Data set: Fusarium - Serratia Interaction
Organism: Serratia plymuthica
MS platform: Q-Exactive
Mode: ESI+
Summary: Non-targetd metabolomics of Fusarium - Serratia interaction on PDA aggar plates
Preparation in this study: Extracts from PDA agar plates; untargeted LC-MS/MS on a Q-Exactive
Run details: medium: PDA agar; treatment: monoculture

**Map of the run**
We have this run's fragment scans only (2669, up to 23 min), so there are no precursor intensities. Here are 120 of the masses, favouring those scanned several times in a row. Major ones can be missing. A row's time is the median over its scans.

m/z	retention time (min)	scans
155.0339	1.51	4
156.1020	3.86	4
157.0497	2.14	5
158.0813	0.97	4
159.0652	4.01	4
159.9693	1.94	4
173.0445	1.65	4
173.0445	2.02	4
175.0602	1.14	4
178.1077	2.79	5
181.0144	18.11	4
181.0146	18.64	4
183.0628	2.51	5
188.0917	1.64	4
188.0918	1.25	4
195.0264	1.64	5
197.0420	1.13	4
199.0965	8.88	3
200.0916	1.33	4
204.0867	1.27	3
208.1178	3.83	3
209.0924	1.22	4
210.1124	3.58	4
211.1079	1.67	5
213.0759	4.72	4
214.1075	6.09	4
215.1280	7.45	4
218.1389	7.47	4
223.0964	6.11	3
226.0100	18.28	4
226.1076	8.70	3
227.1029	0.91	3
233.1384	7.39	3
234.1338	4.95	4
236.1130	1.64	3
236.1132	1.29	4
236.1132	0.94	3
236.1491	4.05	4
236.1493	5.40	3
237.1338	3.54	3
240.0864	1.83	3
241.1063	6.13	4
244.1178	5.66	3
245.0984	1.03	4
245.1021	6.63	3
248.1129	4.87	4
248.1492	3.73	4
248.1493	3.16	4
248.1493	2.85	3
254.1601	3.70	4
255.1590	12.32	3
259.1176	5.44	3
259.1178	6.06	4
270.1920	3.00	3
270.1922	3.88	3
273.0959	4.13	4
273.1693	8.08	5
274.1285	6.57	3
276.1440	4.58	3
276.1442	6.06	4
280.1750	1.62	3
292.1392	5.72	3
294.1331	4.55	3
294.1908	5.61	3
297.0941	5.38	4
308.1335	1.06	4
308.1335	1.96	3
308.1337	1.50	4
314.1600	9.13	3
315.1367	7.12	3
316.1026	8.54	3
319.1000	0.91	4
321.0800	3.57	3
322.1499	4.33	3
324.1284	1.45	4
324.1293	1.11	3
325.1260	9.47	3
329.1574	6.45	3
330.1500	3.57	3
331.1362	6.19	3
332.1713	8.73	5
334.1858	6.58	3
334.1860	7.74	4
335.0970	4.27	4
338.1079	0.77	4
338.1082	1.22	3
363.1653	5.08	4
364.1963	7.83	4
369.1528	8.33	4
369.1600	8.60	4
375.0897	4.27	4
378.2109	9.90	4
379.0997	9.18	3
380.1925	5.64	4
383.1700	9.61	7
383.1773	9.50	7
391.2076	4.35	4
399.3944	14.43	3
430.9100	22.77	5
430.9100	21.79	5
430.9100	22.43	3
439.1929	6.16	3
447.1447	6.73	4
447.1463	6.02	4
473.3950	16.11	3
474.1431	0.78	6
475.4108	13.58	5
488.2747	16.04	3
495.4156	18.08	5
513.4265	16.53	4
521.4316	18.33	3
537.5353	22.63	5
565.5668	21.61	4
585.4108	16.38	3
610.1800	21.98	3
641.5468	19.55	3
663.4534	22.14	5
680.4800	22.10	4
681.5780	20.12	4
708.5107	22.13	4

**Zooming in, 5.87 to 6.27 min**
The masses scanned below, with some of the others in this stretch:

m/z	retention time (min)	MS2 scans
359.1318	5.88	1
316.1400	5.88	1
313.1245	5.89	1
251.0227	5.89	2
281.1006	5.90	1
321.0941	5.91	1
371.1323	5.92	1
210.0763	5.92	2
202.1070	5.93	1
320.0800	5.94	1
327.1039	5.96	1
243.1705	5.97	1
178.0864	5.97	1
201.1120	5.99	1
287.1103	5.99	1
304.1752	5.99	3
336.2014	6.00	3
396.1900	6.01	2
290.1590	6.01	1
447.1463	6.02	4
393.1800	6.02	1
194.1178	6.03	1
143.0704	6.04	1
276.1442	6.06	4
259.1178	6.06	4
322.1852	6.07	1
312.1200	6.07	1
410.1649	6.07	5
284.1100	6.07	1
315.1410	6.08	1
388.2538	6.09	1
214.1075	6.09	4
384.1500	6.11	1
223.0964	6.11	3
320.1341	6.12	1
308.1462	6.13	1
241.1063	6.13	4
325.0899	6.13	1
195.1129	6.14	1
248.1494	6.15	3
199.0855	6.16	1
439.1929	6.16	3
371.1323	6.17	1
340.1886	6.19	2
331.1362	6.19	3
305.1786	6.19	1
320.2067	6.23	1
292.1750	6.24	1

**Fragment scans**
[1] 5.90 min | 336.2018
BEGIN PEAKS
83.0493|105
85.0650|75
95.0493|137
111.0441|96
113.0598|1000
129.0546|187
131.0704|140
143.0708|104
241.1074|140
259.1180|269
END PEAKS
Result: Ion C15H30NO7+, likely [M+NH4]+ of C15H26O7; structure open. (p = 0.99)

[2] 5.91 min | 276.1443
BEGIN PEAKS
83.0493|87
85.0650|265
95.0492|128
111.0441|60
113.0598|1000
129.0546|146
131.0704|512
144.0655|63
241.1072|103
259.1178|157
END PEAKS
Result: Ion formula C12H22NO6+; adduct and structure open. (p = 1.00)

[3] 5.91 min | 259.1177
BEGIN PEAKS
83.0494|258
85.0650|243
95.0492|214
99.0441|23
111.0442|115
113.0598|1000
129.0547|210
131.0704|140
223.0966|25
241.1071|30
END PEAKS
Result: Ion formula C12H19O6+; adduct and structure open. (p = 1.00)

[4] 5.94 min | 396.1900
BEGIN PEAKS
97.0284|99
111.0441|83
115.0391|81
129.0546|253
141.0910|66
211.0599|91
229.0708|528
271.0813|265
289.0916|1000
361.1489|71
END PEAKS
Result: Small ions: 141.0910 C8H13O2+, 129.0546 C6H9O3+, 115.0391 C5H7O3+, 111.0441 C6H7O2+, 97.0284 C5H5O2+.

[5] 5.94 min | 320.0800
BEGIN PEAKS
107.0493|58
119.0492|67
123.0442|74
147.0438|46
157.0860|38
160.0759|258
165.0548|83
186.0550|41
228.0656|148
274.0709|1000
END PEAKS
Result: Small ions: 123.0442 C7H7O2+, 107.0493 C7H7O+.

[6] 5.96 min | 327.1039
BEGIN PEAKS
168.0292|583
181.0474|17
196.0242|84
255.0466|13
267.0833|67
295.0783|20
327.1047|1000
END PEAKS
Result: Neutral losses: C2H4O2 to 267.0833. Ion formula probably C13H20NaO8+. This scan alone may not settle the call.

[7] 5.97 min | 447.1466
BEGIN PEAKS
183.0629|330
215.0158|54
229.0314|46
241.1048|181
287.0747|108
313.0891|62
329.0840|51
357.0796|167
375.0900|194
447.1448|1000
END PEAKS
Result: No annotation.

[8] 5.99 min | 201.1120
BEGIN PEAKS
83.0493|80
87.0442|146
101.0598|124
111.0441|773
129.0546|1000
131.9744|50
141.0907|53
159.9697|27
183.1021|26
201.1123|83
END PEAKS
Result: Ion formula C10H17O4+; adduct and structure open. (p = 0.99)

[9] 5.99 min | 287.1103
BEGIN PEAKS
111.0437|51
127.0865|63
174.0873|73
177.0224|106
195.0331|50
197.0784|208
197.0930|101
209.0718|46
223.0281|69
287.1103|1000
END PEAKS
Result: No confident match or formula.

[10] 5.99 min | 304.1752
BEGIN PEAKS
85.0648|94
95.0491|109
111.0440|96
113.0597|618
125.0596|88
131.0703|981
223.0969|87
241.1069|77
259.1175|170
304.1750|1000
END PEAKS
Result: Neutral losses: C2H7N to 259.1175. Ion C14H26NO6+, likely [M+NH4]+ of C14H22O6; structure open. (p = 0.74)

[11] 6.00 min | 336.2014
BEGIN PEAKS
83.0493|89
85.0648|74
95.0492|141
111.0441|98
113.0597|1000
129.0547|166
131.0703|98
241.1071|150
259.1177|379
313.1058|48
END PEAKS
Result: Ion formula probably C15H30NO7+. (p = 0.77)

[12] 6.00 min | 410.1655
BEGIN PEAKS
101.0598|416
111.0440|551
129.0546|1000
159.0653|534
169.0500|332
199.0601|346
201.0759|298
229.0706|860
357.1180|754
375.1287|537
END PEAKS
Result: Neutral losses: H2O + NH3 to 375.1287. Ion C16H28NO11+, likely [M+NH4]+ of C16H24O11; structure open. (p = 0.81)

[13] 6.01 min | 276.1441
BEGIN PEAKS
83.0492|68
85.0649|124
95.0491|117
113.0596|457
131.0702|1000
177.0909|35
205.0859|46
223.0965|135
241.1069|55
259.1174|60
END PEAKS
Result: Ion formula C12H22NO6+; adduct and structure open. (p = 1.00)

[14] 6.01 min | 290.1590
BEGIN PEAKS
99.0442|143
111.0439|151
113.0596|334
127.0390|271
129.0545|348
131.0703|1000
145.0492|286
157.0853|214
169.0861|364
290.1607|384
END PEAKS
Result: Ion C13H24NO6+, likely [M+NH4]+ of C13H20O6; structure open. This scan alone may not settle the call. (p = 0.79).
Structure candidates for C13H20O6 [M+NH4]+, most likely first:
  6,8-dioxotridecanedioic acid, O=C(O)CCCCC(=O)CC(=O)CCCCC(=O)O, p=4%
  CCC1CC(=O)OC(C)CC(=O)OC(C)CC(=O)O1, p=3%
  CC(C)(CC(=O)CC(=O)CC(C)(C)C(=O)O)C(=O)O (in silico), p=3%
  other, p=90%

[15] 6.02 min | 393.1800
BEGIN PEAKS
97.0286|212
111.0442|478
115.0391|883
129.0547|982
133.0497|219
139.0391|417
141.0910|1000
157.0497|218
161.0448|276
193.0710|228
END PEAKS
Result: Small ions: 141.0910 C8H13O2+, 139.0391 C7H7O3+, 129.0547 C6H9O3+, 115.0391 C5H7O3+, 111.0442 C6H7O2+. Ranked ion formulas (unconfirmed): C15H29N4O6S+, score 0.18.

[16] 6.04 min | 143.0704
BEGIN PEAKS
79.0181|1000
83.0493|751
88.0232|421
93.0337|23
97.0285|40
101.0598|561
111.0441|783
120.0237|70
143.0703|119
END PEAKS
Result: Ion formula C7H11O3+; adduct and structure open. (p = 1.00).
Structure candidates for C7H10O3 [M+H]+, most likely first:
  4,4-dimethoxycyclopent-2-en-1-one, COC1(OC)C=CC(=O)C1, p=13%
  3,4-dimethoxycyclopent-2-en-1-one, COC1=CC(=O)CC1OC, p=11%
  3,5-dimethoxycyclopent-2-en-1-one, COC1=CC(=O)C(OC)C1, p=3%
  other, p=73%

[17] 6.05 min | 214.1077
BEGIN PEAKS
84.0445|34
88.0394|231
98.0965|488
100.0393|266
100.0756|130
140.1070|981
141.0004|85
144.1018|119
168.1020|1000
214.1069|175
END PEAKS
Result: Ion C10H16NO4+, likely [M+H]+ of C10H15NO4; structure open. (p = 0.86). Class: Carboxylic acids and derivatives.
Structure candidates for C10H15NO4 [M+H]+, most likely first:
  2-(2,4-dioxopyrrolidin-1-yl)-4-methylpentanoic acid, CC(C)CC(C(=O)O)N1CC(=O)CC1=O, p=34%
  2-(2,5-dihydroxypyrrol-1-yl)-4-methylpentanoic acid, CC(C)CC(C(=O)O)n1c(O)ccc1O, p=6%
  other, p=60%

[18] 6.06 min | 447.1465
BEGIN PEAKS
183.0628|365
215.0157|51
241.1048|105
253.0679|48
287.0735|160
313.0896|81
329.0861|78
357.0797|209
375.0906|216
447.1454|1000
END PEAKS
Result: Ranked ion formulas (unconfirmed): C17H28NaO12+, score 0.17.

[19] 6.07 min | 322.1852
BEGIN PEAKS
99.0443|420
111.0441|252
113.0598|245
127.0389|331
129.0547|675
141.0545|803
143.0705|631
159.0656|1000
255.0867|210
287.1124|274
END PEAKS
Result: Ion formula probably C14H28NO7+. Another ion of the same compound would help confirm this. (p = 0.54)

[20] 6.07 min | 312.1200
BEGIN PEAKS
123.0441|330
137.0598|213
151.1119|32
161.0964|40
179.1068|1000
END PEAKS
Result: Small ions: 123.0441 C7H7O2+. Ranked ion formulas (unconfirmed): C16H19NNaO4+, score 0.34; C13H18N3O6+, score 0.20; C11H23NO7P+, score 0.12.

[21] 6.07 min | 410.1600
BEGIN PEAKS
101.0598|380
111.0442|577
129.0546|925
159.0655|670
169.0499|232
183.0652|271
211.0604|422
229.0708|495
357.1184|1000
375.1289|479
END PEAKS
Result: Small ions: 129.0546 C6H9O3+, 111.0442 C6H7O2+, 101.0598 C5H9O2+.

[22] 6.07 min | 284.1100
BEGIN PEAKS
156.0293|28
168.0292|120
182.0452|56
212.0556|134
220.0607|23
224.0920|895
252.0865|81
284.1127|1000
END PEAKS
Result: Ranked ion formulas (unconfirmed): C11H19NNaO6+, score 0.08.

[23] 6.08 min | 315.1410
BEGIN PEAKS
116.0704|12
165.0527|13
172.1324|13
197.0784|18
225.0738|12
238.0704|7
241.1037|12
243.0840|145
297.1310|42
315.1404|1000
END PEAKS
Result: Neutral losses: H2O to 297.1310. Ranked ion formulas (unconfirmed): C13H24NaO7+, score 0.62. The first would be C13H24O7 as [M+Na]+.

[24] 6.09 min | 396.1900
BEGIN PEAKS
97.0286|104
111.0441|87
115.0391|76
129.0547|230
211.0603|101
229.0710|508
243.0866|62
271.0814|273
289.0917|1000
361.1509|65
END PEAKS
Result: Small ions: 129.0547 C6H9O3+, 115.0391 C5H7O3+, 111.0441 C6H7O2+, 97.0286 C5H5O2+.

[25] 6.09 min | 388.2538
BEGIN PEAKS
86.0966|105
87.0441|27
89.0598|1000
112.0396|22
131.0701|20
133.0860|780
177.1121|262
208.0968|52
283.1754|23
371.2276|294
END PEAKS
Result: Neutral losses: NH3 to 371.2276. Likely Octaethylene glycol, OCCOCCOCCOCCOCCOCCOCCOCCO (C16H34O9, [M+NH4]+). (p = 0.90). Class: Organooxygen compounds.
Structure candidates for C16H34O9 [M+NH4]+, most likely first:
  Octaethylene glycol, OCCOCCOCCOCCOCCOCCOCCOCCO, p=90%
  other, p=10%

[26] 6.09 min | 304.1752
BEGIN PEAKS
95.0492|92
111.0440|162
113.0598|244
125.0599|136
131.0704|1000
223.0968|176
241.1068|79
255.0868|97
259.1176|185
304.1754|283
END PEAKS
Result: Neutral losses: C2H7N to 259.1176. Ion C14H26NO6+, likely [M+NH4]+ of C14H22O6; structure open. (p = 0.74)

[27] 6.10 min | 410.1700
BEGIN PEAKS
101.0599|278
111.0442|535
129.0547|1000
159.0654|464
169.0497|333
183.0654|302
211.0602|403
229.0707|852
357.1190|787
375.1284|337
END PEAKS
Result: Small ions: 129.0547 C6H9O3+, 111.0442 C6H7O2+, 101.0599 C5H9O2+.

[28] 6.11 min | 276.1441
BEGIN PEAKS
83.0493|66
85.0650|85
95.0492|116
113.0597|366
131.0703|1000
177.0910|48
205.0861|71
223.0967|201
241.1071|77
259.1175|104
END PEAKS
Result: Ion formula C12H22NO6+; adduct and structure open. (p = 1.00)

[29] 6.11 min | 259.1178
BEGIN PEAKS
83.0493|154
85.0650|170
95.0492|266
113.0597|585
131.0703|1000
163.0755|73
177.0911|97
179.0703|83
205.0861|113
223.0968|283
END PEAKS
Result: Ion formula C12H19O6+; adduct and structure open. (p = 1.00)

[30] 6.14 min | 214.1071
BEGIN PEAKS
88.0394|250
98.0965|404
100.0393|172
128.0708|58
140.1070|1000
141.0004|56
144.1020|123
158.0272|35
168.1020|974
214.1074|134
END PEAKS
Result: Ion C10H16NO4+, likely [M+H]+ of C10H15NO4; structure open. (p = 0.86).
Structure candidates for C10H15NO4 [M+H]+, most likely first:
  2-(2,4-dioxopyrrolidin-1-yl)-4-methylpentanoic acid, CC(C)CC(C(=O)O)N1CC(=O)CC1=O, p=34%
  2-(2,5-dihydroxypyrrol-1-yl)-4-methylpentanoic acid, CC(C)CC(C(=O)O)n1c(O)ccc1O, p=6%
  other, p=60%

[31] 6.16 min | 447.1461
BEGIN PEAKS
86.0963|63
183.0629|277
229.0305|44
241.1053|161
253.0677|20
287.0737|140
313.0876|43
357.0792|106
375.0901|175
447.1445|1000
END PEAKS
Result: Small ions: 86.0963 C5H12N+. Possible markers: 86.0963 (leucine or isoleucine immonium).

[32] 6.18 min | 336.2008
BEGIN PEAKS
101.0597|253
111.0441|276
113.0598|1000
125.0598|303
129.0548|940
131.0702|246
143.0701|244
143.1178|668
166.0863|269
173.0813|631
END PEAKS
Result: Ion formula probably C15H30NO7+. (p = 0.77)

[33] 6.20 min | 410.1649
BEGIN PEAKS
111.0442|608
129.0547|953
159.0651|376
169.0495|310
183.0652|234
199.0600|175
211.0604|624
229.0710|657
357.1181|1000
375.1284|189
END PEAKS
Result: Neutral losses: H2O + NH3 to 375.1284. Ion C16H28NO11+, likely [M+NH4]+ of C16H24O11; structure open. (p = 0.82)

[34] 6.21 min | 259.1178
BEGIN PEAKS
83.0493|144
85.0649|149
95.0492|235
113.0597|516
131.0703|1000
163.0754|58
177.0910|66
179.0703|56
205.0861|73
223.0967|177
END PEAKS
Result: Ion C12H19O6+, likely [M+H]+ of C12H18O6; structure open. (p = 0.91)

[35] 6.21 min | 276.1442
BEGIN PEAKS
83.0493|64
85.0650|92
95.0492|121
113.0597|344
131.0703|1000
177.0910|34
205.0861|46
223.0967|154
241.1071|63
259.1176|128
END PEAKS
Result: Appears at about the same time as scan 34, and together they fit one molecule, C12H18O6, as [M+H]+ there and [M+NH4]+ here. So this ion is probably C12H22NO6+.

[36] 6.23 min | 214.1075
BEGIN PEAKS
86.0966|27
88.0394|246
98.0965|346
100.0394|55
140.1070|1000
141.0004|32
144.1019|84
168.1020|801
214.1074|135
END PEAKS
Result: Ion C10H16NO4+, likely [M+H]+ of C10H15NO4; structure open. (p = 0.86). Class: Carboxylic acids and derivatives.
Structure candidates for C10H15NO4 [M+H]+, most likely first:
  2-(2,4-dioxopyrrolidin-1-yl)-4-methylpentanoic acid, CC(C)CC(C(=O)O)N1CC(=O)CC1=O, p=34%
  2-(2,5-dihydroxypyrrol-1-yl)-4-methylpentanoic acid, CC(C)CC(C(=O)O)n1c(O)ccc1O, p=6%
  other, p=60%

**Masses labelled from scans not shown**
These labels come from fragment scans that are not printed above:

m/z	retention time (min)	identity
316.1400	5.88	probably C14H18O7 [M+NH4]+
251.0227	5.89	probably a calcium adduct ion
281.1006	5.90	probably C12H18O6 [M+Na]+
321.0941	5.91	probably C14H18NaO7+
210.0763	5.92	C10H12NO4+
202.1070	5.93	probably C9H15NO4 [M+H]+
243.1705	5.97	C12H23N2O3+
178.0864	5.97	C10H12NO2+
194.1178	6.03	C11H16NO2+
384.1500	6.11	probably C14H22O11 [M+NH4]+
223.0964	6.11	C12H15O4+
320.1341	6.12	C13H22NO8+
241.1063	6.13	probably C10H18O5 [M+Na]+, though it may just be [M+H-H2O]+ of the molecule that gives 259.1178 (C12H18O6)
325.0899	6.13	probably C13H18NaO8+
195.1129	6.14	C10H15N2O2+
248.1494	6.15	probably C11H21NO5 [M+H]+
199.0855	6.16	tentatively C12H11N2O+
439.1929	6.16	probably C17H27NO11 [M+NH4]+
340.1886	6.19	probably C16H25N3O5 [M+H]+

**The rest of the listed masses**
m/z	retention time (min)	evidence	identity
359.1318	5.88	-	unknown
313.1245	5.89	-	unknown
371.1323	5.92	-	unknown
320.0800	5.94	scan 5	unknown
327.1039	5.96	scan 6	tentatively C13H20NaO8+
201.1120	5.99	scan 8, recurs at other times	C10H17O4+ (perhaps background, or a peak's tail)
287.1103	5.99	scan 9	unknown
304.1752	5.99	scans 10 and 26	probably C14H22O6 [M+NH4]+
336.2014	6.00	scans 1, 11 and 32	probably C15H26O7 [M+NH4]+
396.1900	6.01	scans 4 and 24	unknown
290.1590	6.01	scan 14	probably C13H20O6 [M+NH4]+
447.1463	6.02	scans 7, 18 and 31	unknown
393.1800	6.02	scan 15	unknown
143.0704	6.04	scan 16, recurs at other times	C7H11O3+ (perhaps background, or a peak's tail)
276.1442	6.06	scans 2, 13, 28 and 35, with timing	probably [M+NH4]+ of the molecule that gives 259.1178 (C12H18O6)
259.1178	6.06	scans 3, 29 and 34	probably C12H18O6 [M+H]+
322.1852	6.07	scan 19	tentatively C14H28NO7+
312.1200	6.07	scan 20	unknown
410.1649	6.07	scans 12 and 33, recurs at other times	probably C16H24O11 [M+NH4]+ (perhaps background, or a peak's tail)
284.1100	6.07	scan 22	unknown
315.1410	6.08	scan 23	unknown
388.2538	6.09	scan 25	likely Octaethylene glycol, C16H34O9 [M+NH4]+, usually a lab contaminant
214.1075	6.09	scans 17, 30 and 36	probably C10H15NO4 [M+H]+
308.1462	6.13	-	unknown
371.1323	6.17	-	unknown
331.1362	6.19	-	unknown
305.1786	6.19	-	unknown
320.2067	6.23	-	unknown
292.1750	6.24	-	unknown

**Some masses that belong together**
- At 6.06 min, 2 masses probably come from one molecule, C12H18O6: 259.1178 [M+H]+ and 276.1442 [M+NH4]+.